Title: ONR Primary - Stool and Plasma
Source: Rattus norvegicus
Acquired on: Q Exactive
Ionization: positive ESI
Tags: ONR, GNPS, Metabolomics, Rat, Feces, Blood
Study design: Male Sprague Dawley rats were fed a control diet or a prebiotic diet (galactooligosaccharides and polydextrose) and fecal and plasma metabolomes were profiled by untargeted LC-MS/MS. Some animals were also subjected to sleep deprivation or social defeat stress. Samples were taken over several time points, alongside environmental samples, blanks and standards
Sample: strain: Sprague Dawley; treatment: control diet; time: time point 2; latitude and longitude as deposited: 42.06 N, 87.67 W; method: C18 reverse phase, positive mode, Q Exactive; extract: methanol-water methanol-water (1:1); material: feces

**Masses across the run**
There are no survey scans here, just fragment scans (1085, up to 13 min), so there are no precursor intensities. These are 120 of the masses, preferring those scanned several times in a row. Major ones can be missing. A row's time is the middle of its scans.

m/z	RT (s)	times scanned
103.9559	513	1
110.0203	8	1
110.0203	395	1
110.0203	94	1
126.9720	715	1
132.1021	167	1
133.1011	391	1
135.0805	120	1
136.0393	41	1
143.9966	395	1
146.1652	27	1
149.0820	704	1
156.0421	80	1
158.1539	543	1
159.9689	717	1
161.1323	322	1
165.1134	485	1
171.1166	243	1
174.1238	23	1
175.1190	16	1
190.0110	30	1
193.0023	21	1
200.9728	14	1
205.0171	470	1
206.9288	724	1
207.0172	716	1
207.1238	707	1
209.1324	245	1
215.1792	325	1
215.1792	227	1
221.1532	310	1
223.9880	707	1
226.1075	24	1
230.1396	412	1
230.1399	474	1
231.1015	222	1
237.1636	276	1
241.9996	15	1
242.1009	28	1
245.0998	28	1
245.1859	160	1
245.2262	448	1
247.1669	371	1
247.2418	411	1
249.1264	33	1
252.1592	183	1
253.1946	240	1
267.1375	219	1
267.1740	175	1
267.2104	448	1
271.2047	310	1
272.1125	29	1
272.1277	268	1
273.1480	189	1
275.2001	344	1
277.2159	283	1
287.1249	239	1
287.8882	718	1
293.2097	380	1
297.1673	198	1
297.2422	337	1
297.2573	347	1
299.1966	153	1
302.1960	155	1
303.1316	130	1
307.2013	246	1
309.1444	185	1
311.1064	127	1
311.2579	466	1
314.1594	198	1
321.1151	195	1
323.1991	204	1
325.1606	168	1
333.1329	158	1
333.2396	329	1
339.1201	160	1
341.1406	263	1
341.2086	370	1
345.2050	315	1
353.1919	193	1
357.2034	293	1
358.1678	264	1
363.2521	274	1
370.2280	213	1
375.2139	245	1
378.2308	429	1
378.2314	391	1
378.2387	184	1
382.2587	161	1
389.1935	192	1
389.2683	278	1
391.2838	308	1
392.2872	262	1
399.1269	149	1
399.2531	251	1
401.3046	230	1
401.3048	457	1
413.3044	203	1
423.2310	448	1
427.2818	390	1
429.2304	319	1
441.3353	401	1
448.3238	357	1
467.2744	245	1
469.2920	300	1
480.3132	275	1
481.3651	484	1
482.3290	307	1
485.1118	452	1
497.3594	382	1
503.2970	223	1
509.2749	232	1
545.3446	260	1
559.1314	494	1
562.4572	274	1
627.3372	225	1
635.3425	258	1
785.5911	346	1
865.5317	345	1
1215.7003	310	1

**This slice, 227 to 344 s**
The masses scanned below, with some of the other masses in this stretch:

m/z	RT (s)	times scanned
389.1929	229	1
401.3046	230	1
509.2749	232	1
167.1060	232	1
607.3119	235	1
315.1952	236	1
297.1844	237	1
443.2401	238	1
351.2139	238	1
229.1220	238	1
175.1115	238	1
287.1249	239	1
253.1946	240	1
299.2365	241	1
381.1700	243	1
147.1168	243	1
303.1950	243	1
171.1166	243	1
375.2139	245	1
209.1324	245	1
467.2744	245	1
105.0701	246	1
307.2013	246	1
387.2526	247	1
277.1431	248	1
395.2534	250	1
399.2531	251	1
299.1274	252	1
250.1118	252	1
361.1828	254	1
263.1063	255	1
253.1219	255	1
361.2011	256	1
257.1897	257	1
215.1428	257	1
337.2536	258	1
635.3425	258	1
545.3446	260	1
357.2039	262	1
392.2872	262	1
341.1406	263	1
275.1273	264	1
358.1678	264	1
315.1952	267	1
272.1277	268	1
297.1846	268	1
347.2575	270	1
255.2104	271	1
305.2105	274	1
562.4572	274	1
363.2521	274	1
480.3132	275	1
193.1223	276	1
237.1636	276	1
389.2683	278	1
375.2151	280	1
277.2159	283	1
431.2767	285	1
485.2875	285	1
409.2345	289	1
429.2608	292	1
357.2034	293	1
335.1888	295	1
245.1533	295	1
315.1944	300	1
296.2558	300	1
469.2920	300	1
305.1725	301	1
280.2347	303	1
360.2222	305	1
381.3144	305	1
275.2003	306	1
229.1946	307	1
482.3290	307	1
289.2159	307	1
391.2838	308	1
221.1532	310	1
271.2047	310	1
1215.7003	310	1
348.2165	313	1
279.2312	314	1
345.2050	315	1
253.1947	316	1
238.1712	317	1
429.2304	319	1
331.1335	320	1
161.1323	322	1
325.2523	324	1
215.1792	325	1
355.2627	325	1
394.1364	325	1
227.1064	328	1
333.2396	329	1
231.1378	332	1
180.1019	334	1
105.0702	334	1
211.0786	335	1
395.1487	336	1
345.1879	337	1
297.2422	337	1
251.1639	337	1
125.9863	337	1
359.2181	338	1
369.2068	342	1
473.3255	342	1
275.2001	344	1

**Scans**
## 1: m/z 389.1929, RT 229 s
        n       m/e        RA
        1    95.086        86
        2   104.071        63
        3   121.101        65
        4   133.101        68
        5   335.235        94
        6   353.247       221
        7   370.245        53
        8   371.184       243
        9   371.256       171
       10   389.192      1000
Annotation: Likely formula C20H30O6 ([M+Na]+, ion C20H30NaO6+).
Peak formulas, by exact mass: 389.192 precursor | 371.184 C20H28NaO5+ (loss of H2O) | 133.101 C10H13+ | 121.101 C9H13+ | 95.086 C7H11+

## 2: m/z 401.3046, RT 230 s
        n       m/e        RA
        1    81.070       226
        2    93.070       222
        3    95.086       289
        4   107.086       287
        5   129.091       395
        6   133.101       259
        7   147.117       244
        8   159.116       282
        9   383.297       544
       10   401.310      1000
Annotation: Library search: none. No formula scored well. Low-mass fragments fit 159.116 C12H15+, 147.117 C11H15+, 133.101 C10H13+, 129.091 C7H13O2+, 107.086 C8H11+, 95.086 C7H11+, 93.070 C7H9+, 81.070 C6H9+.

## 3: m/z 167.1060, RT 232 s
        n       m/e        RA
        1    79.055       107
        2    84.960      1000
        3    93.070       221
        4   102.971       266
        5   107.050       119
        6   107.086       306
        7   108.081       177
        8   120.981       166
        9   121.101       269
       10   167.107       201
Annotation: The ion is C10H15O2+.

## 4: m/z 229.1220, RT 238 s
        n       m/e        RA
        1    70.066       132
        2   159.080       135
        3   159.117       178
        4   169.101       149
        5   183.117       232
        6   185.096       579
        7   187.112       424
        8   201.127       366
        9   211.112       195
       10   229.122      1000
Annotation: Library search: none. No formula scored well. Precursor loses H2O to 211.112, CO to 201.127, C2H2O to 187.112, CH2O2 to 183.117. Low-mass fragments fit 169.101 C13H13+, 159.117 C12H15+, 70.066 C4H8N+. Commonly read as 70.066 (proline immonium), though other structures fit.

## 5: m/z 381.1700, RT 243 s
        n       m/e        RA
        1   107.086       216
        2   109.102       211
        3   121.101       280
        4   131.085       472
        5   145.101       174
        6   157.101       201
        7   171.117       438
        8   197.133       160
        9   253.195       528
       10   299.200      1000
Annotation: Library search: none. No formula scored well. Low-mass fragments fit 171.117 C13H15+, 157.101 C12H13+, 145.101 C11H13+, 131.085 C10H11+, 121.101 C9H13+, 109.102 C8H13+, 107.086 C8H11+.

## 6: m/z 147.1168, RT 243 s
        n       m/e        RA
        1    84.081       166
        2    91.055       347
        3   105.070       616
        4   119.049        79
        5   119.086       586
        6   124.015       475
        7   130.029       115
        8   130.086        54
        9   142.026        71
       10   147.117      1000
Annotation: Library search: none. No formula scored well. Precursor loses C2H4 to 119.086, C3H6 to 105.070, C4H8 to 91.055. Low-mass fragments fit 119.086 C9H11+, 105.070 C8H9+, 91.055 C7H7+. Commonly read as 91.055 (benzyl or tropylium), though other structures fit.

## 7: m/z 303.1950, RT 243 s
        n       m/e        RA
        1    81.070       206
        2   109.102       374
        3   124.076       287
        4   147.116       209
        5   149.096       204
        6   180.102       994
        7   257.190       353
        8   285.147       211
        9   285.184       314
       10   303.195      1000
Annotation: The ion is C19H27O3+. This scan alone may not settle the call.
Peak formulas, by exact mass: 303.195 precursor | 285.184 C19H25O2+ (loss of H2O) | 257.190 C18H25O+ (loss of CH2O2) | 149.096 C10H13O+ | 147.116 C11H15+ | 109.102 C8H13+ | 81.070 C6H9+

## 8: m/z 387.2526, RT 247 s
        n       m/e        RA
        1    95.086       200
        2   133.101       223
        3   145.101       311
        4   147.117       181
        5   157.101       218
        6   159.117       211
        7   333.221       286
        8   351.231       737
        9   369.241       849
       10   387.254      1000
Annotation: The ion is C24H35O4+. Class: Steroids and steroid derivatives.
Peak formulas, by exact mass: 387.254 precursor | 351.231 C24H31O2+ (loss of 2 H2O) | 333.221 C24H29O+ (loss of 3 H2O) | 159.117 C12H15+ | 157.101 C12H13+ | 147.117 C11H15+ | 145.101 C11H13+ | 133.101 C10H13+ | 95.086 C7H11+
Structure candidates for C24H34O4 [M+H]+, most likely first: CC(C=CC(=O)O)C1CCC2C3C(=O)CC4CC(=O)CCC4(C)C3CCC12C (in silico): 0.06 | CC(C=CC(=O)O)C1CCC2C3CC(=O)C4CC(=O)CCC4(C)C3CCC12C (in silico): 0.05 | 3,12-Dioxo-5beta-chol-14-en-24-oic Acid, CC(CCC(=O)O)C1CC=C2C3CCC4CC(=O)CCC4(C)C3CC(=O)C21C: 0.03 | none of these: 0.86

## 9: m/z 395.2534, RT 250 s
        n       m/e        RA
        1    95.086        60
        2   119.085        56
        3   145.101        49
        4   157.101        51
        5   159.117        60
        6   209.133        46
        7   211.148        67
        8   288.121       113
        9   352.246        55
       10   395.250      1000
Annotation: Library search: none. No formula scored well. Low-mass fragments fit 159.117 C12H15+, 157.101 C12H13+, 145.101 C11H13+, 119.085 C9H11+, 95.086 C7H11+.

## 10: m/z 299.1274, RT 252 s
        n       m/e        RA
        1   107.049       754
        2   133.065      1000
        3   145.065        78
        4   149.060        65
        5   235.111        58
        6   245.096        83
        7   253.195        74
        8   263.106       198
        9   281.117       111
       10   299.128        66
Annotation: [M+H]+ of Enterolactone (C18H18O4); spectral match. O=C1OCC(Cc2cccc(O)c2)C1Cc1cccc(O)c1. (Lignans, neolignans and related compounds / Furanoid lignans).
Peak formulas, by exact mass: 299.128 precursor | 281.117 C18H17O3+ (loss of H2O) | 263.106 C18H15O2+ (loss of 2 H2O) | 245.096 C18H13O+ (loss of 3 H2O) | 235.111 C17H15O+ (loss of CH2O2 + H2O) | 149.060 C9H9O2+ | 145.065 C10H9O+ | 133.065 C9H9O+ | 107.049 C7H7O+ from *Cc1cccc(O)c1

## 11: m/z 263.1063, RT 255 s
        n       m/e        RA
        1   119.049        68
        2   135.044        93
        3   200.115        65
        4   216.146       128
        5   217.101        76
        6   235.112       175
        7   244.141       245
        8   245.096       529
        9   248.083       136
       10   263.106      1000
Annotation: Elutes with scan 10, and the two masses fit one molecule, C18H18O4, as [M+H]+ there and [M+H-2H2O]+ here. So this ion is probably C18H15O2+.
Peak formulas, by exact mass: 263.106 precursor | 248.083 C17H12O2+• | 245.096 C18H13O+ (loss of H2O) | 235.112 C17H15O+ (loss of CO) | 217.101 C17H13+ (loss of CH2O2) | 135.044 C8H7O2+ | 119.049 C8H7O+
Structure candidates for C18H14O2 [M+H]+, most likely first: 5,6-dihydrobenzo[a]anthracene-3,9-diol, Oc1ccc2c(c1)CCc1cc3cc(O)ccc3cc1-2: 0.11 | none of these: 0.89

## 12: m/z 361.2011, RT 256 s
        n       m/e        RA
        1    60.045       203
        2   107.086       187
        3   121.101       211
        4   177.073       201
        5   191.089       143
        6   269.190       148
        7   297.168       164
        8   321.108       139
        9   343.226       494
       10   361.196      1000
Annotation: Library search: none. No formula scored well. Low-mass fragments fit 121.101 C9H13+, 107.086 C8H11+.

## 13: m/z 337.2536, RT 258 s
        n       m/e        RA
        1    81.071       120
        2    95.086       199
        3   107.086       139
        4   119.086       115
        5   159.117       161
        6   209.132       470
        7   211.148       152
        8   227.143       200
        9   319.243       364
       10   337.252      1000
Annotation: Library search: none. No formula scored well. Precursor loses H2O to 319.243. Low-mass fragments fit 159.117 C12H15+, 119.086 C9H11+, 107.086 C8H11+, 95.086 C7H11+, 81.071 C6H9+.

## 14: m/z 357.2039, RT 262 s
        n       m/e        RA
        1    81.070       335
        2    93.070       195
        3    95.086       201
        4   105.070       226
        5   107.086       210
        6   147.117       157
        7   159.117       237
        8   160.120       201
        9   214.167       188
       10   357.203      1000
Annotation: Ion formula probably C20H30NaO4+.
Peak formulas, by exact mass: 357.203 precursor | 159.117 C12H15+ | 147.117 C11H15+ | 107.086 C8H11+ | 105.070 C8H9+ | 95.086 C7H11+ | 93.070 C7H9+ | 81.070 C6H9+
Structure candidates for C20H30O4 [M+Na]+, most likely first: CC12CCC(O)CC1=CCC1C2CCC2(C)C1CCC2(O)C(=O)O: 0.11 | none of these: 0.89

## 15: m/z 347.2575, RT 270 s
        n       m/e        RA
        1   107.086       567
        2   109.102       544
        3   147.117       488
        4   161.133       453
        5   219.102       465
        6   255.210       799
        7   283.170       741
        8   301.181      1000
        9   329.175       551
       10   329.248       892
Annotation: The ion is C22H35O3+. Class: Steroids and steroid derivatives.
Peak formulas, by exact mass: 329.248 C22H33O2+ (loss of H2O) | 219.102 C13H15O3+ | 161.133 C12H17+ | 147.117 C11H15+ | 109.102 C8H13+ | 107.086 C8H11+

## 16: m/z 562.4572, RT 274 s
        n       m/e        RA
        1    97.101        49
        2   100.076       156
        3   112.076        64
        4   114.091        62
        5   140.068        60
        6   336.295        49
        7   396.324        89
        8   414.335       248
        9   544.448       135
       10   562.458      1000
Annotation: Likely formula C33H59N3O4 ([M+H]+, ion C33H60N3O4+). Class: Steroids and steroid derivatives.
Peak formulas, by exact mass: 562.458 precursor | 544.448 C33H58N3O3+ (loss of H2O) | 114.091 C6H12NO+ | 112.076 C6H10NO+ | 100.076 C5H10NO+ | 97.101 C7H13+

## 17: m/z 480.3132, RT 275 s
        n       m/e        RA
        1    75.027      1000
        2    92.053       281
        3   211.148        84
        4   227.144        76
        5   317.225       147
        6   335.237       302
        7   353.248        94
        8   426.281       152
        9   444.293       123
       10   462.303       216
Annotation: [M+H]+ of C27H45NO4S; a weak lead is CSCCNC(=O)CCC(C)C1CCC2C3C(=O)CC4CC(O)CCC4(C)C3CC(O)C12C or something close to it. Class: Steroids and steroid derivatives.
Peak formulas, by exact mass: 462.303 C27H44NO3S+ (loss of H2O) | 444.293 C27H42NO2S+ (loss of 2 H2O) | 426.281 C24H42O4S+• | 353.248 C24H33O2+ | 335.237 C24H31O+ | 227.144 C16H19O+ | 211.148 C16H19+ | 92.053 C3H10NS+ | 75.027 C3H7S+
Structure candidates for C27H45NO4S [M+H]+, most likely first: CSCCNC(=O)CCC(C)C1CCC2C3C(=O)CC4CC(O)CCC4(C)C3CC(O)C12C: 0.32 | none of these: 0.68

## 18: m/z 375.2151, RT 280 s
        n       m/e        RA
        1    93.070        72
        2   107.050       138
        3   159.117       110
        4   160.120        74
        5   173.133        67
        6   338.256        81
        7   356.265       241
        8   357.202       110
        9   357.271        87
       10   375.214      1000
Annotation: Likely formula C20H32O5 ([M+Na]+, ion C20H32NaO5+). This scan alone may not settle the call.
Peak formulas, by exact mass: 375.214 precursor | 173.133 C13H17+ | 159.117 C12H15+ | 107.050 C7H7O+ | 93.070 C7H9+

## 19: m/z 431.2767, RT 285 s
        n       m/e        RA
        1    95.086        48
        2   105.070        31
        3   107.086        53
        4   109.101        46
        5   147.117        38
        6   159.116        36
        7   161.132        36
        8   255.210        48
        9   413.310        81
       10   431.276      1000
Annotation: Likely formula C24H40O5 ([M+Na]+, ion C24H40NaO5+). Class: Steroids and steroid derivatives.
Peak formulas, by exact mass: 431.276 precursor | 255.210 C19H27+ | 161.132 C12H17+ | 159.116 C12H15+ | 147.117 C11H15+ | 109.101 C8H13+ | 107.086 C8H11+ | 105.070 C8H9+ | 95.086 C7H11+

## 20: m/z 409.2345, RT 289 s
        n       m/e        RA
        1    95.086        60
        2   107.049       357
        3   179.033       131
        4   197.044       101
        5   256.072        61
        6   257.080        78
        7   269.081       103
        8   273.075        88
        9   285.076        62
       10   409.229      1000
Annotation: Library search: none. No formula scored well. Low-mass fragments fit 107.049 C7H7O+, 95.086 C7H11+.

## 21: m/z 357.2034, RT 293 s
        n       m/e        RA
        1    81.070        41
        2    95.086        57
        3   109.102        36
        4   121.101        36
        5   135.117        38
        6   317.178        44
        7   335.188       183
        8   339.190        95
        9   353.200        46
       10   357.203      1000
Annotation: Likely formula C20H30O4 ([M+Na]+, ion C20H30NaO4+).
Peak formulas, by exact mass: 357.203 precursor | 135.117 C10H15+ | 121.101 C9H13+ | 109.102 C8H13+ | 95.086 C7H11+ | 81.070 C6H9+

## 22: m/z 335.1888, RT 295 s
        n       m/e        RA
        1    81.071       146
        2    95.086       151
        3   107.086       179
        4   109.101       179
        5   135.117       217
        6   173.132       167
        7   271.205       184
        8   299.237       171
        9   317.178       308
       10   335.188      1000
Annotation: Ion formula probably C19H28ClN2O+. This scan alone may not settle the call.
Peak formulas, by exact mass: 335.188 precursor | 317.178 C19H26ClN2+ (loss of H2O) | 271.205 C19H27O+ (loss of HClN2) | 173.132 C13H17+ | 135.117 C10H15+ | 109.101 C8H13+ | 107.086 C8H11+ | 95.086 C7H11+ | 81.071 C6H9+

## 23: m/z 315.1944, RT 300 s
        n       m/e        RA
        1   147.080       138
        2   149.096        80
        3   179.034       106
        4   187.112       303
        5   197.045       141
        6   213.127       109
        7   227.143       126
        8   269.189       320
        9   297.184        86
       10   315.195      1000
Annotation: The ion is C20H27O3+.
Peak formulas, by exact mass: 315.195 precursor | 227.143 C16H19O+ (loss of C4H8O2) | 213.127 C15H17O+ | 187.112 C13H15O+ | 149.096 C10H13O+ | 147.080 C10H11O+

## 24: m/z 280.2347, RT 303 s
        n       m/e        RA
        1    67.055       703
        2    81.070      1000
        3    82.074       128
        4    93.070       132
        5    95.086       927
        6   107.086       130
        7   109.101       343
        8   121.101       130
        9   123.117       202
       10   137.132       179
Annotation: The ion is C18H31O2+. Class: Fatty Acyls. The selected precursor is its M+1 isotope peak.

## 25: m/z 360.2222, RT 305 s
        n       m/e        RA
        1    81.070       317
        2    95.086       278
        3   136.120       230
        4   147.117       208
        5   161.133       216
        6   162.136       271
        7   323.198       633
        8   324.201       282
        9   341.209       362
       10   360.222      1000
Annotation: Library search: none. No formula scored well. Low-mass fragments fit 147.117 C11H15+, 95.086 C7H11+, 81.070 C6H9+.

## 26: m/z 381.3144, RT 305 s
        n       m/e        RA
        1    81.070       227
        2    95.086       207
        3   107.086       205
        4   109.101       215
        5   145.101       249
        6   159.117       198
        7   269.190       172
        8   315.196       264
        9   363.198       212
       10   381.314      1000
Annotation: The ion is C27H41O+. Class: Steroids and steroid derivatives.
Peak formulas, by exact mass: 381.314 precursor | 269.190 C19H25O+ | 159.117 C12H15+ | 145.101 C11H13+ | 109.101 C8H13+ | 107.086 C8H11+ | 95.086 C7H11+ | 81.070 C6H9+

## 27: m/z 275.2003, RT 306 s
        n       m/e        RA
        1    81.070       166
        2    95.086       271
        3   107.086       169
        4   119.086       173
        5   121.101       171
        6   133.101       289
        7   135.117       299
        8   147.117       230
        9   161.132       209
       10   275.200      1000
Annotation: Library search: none. No formula scored well. Low-mass fragments fit 161.132 C12H17+, 147.117 C11H15+, 135.117 C10H15+, 133.101 C10H13+, 121.101 C9H13+, 119.086 C9H11+, 107.086 C8H11+, 95.086 C7H11+, 81.070 C6H9+.

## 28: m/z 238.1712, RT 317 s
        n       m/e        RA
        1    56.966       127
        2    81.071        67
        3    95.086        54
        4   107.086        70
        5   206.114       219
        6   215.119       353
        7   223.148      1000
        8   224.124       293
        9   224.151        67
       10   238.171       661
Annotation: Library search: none. No formula scored well.

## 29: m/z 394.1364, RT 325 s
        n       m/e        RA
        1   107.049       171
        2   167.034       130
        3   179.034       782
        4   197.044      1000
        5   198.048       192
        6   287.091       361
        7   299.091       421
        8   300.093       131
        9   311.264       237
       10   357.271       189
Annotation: [M+H]+ of C23H20O6; a weak lead is methylphelligrin A, COc1cc2c(c(O)c1Cc1ccccc1O)C(=O)CC(c1ccc(O)cc1)O2 or something close to it. Class: Diarylheptanoids. The selected precursor is its M+1 isotope peak.

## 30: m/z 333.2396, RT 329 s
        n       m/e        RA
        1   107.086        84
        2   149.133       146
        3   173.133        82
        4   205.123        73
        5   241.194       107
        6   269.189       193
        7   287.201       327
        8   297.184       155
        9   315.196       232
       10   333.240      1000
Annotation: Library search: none. No formula scored well. Low-mass fragments fit 149.133 C11H17+, 107.086 C8H11+.

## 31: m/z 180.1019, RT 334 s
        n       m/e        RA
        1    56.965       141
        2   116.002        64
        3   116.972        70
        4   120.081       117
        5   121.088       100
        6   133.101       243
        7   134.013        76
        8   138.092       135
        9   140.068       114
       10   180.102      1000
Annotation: The ion is C10H14NO2+.

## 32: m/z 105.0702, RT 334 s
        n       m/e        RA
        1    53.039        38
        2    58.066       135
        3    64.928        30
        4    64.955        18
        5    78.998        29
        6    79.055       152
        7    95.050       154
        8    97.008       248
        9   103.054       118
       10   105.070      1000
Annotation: The ion is C8H9+.

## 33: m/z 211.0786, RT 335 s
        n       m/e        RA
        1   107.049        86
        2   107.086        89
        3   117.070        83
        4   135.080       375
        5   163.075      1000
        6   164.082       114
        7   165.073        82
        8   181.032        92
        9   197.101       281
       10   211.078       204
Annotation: Likely formula C11H14O2S ([M+H]+, ion C11H15O2S+).
Peak formulas, by exact mass: 211.078 precursor | 181.032 C9H9O2S+ (loss of C2H6) | 165.073 C10H13S+ (loss of CH2O2) | 163.075 C10H11O2+ (loss of CH4S) | 135.080 C9H11O+ (loss of C2H4OS) | 117.070 C9H9+ (loss of C2H6O2S) | 107.086 C8H11+ | 107.049 C7H7O+

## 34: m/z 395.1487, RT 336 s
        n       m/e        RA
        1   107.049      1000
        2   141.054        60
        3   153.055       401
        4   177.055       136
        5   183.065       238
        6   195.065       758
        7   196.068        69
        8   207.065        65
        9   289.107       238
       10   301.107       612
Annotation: Tentatively COc1cc(O)c(Cc2ccccc2O)c(O)c1C(=O)CCc1ccc(O)cc1 (C23H22O6, [M+H]+). Class: Diarylheptanoids.
Peak formulas, by exact mass: 301.107 C17H17O5+ (loss of C6H6O) | 289.107 C16H17O5+ | 207.065 C11H11O4+ | 195.065 C10H11O4+ | 183.065 C9H11O4+ | 177.055 C10H9O3+ | 153.055 C8H9O3+ | 107.049 C7H7O+
Structure candidates for C23H22O6 [M+H]+, most likely first: COc1cc(O)c(Cc2ccccc2O)c(O)c1C(=O)CCc1ccc(O)cc1: 0.59 | none of these: 0.41

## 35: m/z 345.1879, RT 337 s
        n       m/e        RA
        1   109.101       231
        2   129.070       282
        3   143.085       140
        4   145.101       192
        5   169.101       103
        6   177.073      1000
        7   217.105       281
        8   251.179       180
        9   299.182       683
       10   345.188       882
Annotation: Likely formula C21H28O2S ([M+H]+, ion C21H29O2S+). Class: Prenol lipids.
Peak formulas, by exact mass: 345.188 precursor | 299.182 C20H27S+ (loss of CH2O2) | 251.179 C19H23+ (loss of C2H6O2S) | 217.105 C14H17S+ | 177.073 C11H13S+ | 169.101 C13H13+ | 145.101 C11H13+ | 143.085 C11H11+ | 129.070 C10H9+ | 109.101 C8H13+

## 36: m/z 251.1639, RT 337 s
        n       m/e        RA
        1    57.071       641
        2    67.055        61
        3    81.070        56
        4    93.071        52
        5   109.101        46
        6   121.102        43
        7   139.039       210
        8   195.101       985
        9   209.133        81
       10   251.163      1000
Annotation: Tentatively 3,5-Di-Tert-Butyl-4-Hydroxybenzoic Acid, CC(C)(C)c1cc(C(=O)O)cc(C(C)(C)C)c1O (C15H22O3, [M+H]+). Class: Benzene and substituted derivatives.
Peak formulas, by exact mass: 251.163 precursor | 195.101 C11H15O3+ (loss of C4H8) | 139.039 C7H7O3+ | 121.102 C9H13+ | 109.101 C8H13+ | 93.071 C7H9+ | 81.070 C6H9+ | 67.055 C5H7+ | 57.071 C4H9+
Structure candidates for C15H22O3 [M+H]+, most likely first: 3,5-Di-Tert-Butyl-4-Hydroxybenzoic Acid, CC(C)(C)c1cc(C(=O)O)cc(C(C)(C)C)c1O: 0.70 | none of these: 0.30

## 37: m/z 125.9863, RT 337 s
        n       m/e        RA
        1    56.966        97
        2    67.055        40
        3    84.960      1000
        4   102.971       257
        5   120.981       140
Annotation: Probably not a sample metabolite as such: calcium adduct ion, CaC3H4NO2+.

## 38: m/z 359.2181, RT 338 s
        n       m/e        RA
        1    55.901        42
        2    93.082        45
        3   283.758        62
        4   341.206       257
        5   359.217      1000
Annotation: Ion formula probably C17H31N2O6+. This scan alone may not settle the call.
Peak formulas, by exact mass: 359.217 precursor | 341.206 C17H29N2O5+ (loss of H2O)
Structure candidates for C17H30N2O6 [M+H]+, most likely first: Bengamide E, COC(C(=O)NC1CCCCNC1=O)C(O)C(O)C(O)C=CC(C)C: 0.14 | CCC12CN3CC(CC)(CN(C1)C3C(O)C(O)C(O)C(O)CO)C2=O: 0.06 | COC(C(=O)N1CCCCC(N)C1=O)C(O)C(O)C(O)C=CC(C)C: 0.03 | none of these: 0.77

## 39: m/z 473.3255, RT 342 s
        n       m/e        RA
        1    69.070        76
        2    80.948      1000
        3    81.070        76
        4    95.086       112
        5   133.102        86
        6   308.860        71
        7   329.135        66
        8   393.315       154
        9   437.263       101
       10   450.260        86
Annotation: Ion formula probably C29H45O5+. This scan alone may not settle the call. Much of the strong signal is not assigned to this ion.

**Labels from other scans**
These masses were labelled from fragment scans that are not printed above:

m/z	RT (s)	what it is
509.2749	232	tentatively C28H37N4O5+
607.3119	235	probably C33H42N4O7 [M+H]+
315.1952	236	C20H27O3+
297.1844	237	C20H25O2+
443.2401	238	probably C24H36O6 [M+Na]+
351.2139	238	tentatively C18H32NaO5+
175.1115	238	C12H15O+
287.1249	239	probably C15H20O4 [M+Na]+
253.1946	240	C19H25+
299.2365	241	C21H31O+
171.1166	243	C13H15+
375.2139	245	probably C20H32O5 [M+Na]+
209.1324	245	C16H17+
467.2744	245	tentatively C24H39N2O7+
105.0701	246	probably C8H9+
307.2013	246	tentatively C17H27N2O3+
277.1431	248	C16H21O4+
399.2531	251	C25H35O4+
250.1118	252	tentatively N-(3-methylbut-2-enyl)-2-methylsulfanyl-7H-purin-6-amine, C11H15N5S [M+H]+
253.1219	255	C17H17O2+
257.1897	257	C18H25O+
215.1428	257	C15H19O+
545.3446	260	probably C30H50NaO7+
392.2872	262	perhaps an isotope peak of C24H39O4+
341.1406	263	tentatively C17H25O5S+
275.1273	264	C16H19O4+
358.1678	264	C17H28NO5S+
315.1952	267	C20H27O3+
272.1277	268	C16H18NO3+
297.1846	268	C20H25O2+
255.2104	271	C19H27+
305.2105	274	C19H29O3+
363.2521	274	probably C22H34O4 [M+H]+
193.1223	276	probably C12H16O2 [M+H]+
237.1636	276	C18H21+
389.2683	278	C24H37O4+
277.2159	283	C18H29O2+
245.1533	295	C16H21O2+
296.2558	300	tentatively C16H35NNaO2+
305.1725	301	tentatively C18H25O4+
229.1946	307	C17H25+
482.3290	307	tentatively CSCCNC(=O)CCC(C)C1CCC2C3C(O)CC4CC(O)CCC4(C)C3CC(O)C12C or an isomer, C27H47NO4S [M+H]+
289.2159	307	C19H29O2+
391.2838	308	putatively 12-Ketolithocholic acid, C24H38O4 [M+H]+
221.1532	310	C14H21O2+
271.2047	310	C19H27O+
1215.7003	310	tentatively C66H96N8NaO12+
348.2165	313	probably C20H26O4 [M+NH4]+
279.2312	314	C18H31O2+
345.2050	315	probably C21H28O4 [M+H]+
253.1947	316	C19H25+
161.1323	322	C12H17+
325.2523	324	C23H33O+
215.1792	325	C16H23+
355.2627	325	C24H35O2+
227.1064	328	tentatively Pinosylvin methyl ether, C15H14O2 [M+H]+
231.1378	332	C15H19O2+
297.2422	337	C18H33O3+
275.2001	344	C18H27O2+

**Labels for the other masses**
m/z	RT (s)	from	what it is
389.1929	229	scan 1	probably C20H30O6 [M+Na]+
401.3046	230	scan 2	not assigned
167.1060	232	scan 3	probably C10H15O2+
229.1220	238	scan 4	not assigned
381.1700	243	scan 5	not assigned
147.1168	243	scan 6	not assigned
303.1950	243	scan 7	probably C19H27O3+
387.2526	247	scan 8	C24H35O4+
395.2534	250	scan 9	not assigned
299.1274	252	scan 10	putatively Enterolactone, C18H18O4 [M+H]+
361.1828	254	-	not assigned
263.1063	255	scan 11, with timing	probably [M+H-2H2O]+ of the molecule that gives 299.1274 (putatively Enterolactone)
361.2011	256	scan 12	not assigned
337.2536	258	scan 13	not assigned
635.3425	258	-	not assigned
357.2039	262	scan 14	tentatively C20H30NaO4+
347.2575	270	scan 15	C22H35O3+
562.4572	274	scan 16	probably C33H59N3O4 [M+H]+
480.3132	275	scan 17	tentatively CSCCNC(=O)CCC(C)C1CCC2C3C(=O)CC4CC(O)CCC4(C)C3CC(O)C12C or an isomer, C27H45NO4S [M+H]+
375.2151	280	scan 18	probably C20H32O5 [M+Na]+
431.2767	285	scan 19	probably C24H40O5 [M+Na]+
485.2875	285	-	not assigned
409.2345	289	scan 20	not assigned
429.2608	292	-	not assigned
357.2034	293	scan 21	probably C20H30O4 [M+Na]+
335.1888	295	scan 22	tentatively C19H28ClN2O+
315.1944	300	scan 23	C20H27O3+
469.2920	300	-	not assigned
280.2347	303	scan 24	perhaps an isotope peak of C18H31O2+
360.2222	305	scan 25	not assigned
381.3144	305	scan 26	C27H41O+
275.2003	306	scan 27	not assigned
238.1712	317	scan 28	not assigned
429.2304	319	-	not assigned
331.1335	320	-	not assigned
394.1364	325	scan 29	perhaps an isotope peak of C23H21O6+
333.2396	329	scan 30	not assigned
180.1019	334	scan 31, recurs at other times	probably C10H14NO2+ (perhaps background, or a peak's tail)
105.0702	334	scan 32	probably C8H9+
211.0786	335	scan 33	probably C11H14O2S [M+H]+
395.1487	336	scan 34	tentatively COc1cc(O)c(Cc2ccccc2O)c(O)c1C(=O)CCc1ccc(O)cc1, C23H22O6 [M+H]+
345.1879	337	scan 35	probably C21H28O2S [M+H]+
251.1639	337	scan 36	tentatively 3,5-Di-Tert-Butyl-4-Hydroxybenzoic Acid, C15H22O3 [M+H]+, usually a lab contaminant
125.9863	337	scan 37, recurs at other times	probably a calcium adduct ion (perhaps background, or a peak's tail)
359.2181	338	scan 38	tentatively C17H31N2O6+
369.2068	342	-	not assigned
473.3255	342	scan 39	tentatively C29H45O5+ (the spectrum may be mixed)

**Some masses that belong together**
- At 252 s, 2 masses probably come from one molecule, putatively Enterolactone (C18H18O4): 299.1274 [M+H]+ and 263.1063 [M+H-2H2O]+.